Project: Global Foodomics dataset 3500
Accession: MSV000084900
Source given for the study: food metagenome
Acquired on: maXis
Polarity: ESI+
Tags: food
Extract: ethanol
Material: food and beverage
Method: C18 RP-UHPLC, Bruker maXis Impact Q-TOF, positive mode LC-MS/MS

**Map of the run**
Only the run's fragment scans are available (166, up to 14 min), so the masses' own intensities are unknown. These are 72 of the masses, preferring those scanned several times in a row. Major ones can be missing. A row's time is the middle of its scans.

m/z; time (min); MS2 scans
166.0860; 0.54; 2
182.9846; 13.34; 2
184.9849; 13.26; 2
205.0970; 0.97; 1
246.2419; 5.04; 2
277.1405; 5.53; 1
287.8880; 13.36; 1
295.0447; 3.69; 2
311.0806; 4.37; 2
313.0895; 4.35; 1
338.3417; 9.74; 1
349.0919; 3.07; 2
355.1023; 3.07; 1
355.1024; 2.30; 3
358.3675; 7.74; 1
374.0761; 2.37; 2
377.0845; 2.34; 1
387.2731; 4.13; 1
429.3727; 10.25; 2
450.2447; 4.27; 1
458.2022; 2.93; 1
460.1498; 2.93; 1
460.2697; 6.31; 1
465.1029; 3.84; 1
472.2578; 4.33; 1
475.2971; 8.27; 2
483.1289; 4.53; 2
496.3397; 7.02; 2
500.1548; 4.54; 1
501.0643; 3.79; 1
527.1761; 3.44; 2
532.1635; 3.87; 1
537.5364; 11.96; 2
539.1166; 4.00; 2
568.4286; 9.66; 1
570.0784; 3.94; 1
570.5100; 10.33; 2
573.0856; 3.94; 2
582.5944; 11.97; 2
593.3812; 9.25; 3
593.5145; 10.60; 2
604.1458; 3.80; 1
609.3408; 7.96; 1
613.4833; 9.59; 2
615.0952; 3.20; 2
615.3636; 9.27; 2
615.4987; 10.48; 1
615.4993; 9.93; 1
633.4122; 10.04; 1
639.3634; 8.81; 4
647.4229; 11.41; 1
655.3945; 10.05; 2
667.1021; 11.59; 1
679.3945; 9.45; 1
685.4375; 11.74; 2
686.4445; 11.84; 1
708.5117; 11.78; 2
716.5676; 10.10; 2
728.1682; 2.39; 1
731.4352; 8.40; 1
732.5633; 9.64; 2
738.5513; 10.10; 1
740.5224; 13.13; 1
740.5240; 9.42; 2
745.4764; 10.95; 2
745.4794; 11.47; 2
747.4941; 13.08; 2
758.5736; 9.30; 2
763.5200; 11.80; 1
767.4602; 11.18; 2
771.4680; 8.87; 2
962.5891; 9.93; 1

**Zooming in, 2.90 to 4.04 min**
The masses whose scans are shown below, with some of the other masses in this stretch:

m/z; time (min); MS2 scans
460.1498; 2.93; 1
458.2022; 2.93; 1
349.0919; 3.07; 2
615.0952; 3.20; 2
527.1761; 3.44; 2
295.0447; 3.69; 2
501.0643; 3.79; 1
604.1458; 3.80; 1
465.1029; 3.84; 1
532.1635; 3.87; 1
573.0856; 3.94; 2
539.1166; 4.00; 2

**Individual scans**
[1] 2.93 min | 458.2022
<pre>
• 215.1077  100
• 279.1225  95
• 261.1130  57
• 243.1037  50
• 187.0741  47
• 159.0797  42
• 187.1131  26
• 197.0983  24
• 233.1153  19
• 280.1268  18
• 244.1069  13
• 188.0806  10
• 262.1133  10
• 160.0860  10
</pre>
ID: Composition C21H32NO10+; not identified further.
Peaks:
279.1225 = C15H19O5+
261.1130 = C15H17O4+
243.1037 = C18H13N+•
187.0741 = C12H11O2+
159.0797 = C11H11O+

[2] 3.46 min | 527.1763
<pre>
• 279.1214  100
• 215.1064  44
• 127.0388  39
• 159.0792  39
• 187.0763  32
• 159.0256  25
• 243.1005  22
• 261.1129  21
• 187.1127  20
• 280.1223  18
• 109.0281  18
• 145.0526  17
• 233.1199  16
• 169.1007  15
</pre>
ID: C24H31O13+; most likely C24H30O13 as [M+H]+. No structure assigned.
Candidates for C24H30O13 [M+H]+, with the chance of each:
16% CC1=C2C(=O)C=C(COC3OC(COC(=O)CC(=O)O)C(O)C(O)C3O)C2C2OC(=O)C(C)C2C(O)C1 (in silico)
84% something else
Peaks:
279.1214 = C15H19O5+
261.1129 = C15H17O4+
243.1005 = C15H15O3+
215.1064 = C14H15O2+
169.1007 = C13H13+
159.0792 = C11H11O+
127.0388 = C6H7O3+
109.0281 = C6H5O2+

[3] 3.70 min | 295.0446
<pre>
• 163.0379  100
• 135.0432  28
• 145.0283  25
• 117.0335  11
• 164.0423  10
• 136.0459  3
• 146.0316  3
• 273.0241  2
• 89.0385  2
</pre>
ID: Composition C13H11O8+; not identified further.
Peaks:
163.0379 = C9H7O3+
145.0283 = C9H5O2+
135.0432 = C8H7O2+
117.0335 = C8H5O+

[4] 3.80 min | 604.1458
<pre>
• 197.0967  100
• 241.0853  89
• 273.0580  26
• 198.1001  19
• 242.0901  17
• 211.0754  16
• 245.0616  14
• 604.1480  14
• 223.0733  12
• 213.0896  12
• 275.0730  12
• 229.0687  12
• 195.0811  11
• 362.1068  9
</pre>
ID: Formula candidates: C19H30N3O19+ 0.24. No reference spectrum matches.

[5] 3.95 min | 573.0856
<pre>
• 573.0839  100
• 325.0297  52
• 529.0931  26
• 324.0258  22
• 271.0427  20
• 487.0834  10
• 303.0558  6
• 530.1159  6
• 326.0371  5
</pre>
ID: C24H22O15, [M+Na]+: Quercetin 3-O-malonylglucoside or an isomer (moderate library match). O=C(O)CC(=O)OCC1OC(Oc2c(-c3ccc(O)c(O)c3)oc3cc(O)cc(O)c3c2=O)C(O)C(O)C1O.
Peaks:
573.0839 = C24H22NaO15+ (precursor)
529.0931 = C23H22NaO13+ (loss of CO2)
487.0834 = C21H20NaO12+ (loss of C3H2O3)
325.0297 = C15H10NaO7+

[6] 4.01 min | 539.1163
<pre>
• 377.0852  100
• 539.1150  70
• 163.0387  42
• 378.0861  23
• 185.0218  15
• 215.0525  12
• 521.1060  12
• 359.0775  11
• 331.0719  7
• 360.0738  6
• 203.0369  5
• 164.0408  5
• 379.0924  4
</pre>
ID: [M+Na]+ of C25H24O12. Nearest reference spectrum Isochlorogenic acid A, O=C(C=Cc1ccc(O)c(O)c1)OC1CC(O)(C(=O)O)CC(OC(=O)C=Cc2ccc(O)c(O)c2)C1O; the fit is partial, so an isomer is as likely. Ambiguous: 3,4-di-O-caffeoylquinic acid (O=C(C=Cc1ccc(O)c(O)c1)OC1CC(O)(C(=O)O)CC(O)C1OC(=O)C=Cc1ccc(O)c(O)c1) fits too.
Peaks:
539.1150 = C25H24NaO12+ (precursor)
521.1060 = C25H22NaO11+ (loss of H2O)
359.0775 = C18H15O8+
215.0525 = C7H12NaO6+
163.0387 = C9H7O3+

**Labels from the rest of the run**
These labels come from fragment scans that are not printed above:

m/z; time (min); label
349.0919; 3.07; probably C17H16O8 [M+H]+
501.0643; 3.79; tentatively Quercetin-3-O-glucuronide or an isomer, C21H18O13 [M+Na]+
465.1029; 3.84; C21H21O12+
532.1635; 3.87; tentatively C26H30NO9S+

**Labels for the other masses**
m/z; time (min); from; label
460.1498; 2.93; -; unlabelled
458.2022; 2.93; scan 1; C21H32NO10+
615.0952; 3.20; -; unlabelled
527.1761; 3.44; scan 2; probably C24H30O13 [M+H]+
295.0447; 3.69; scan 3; C13H11O8+
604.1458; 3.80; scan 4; unlabelled
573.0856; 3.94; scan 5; tentatively Quercetin 3-O-malonylglucoside or an isomer, C24H22O15 [M+Na]+
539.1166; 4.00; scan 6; tentatively Isochlorogenic acid A or an isomer, C25H24O12 [M+Na]+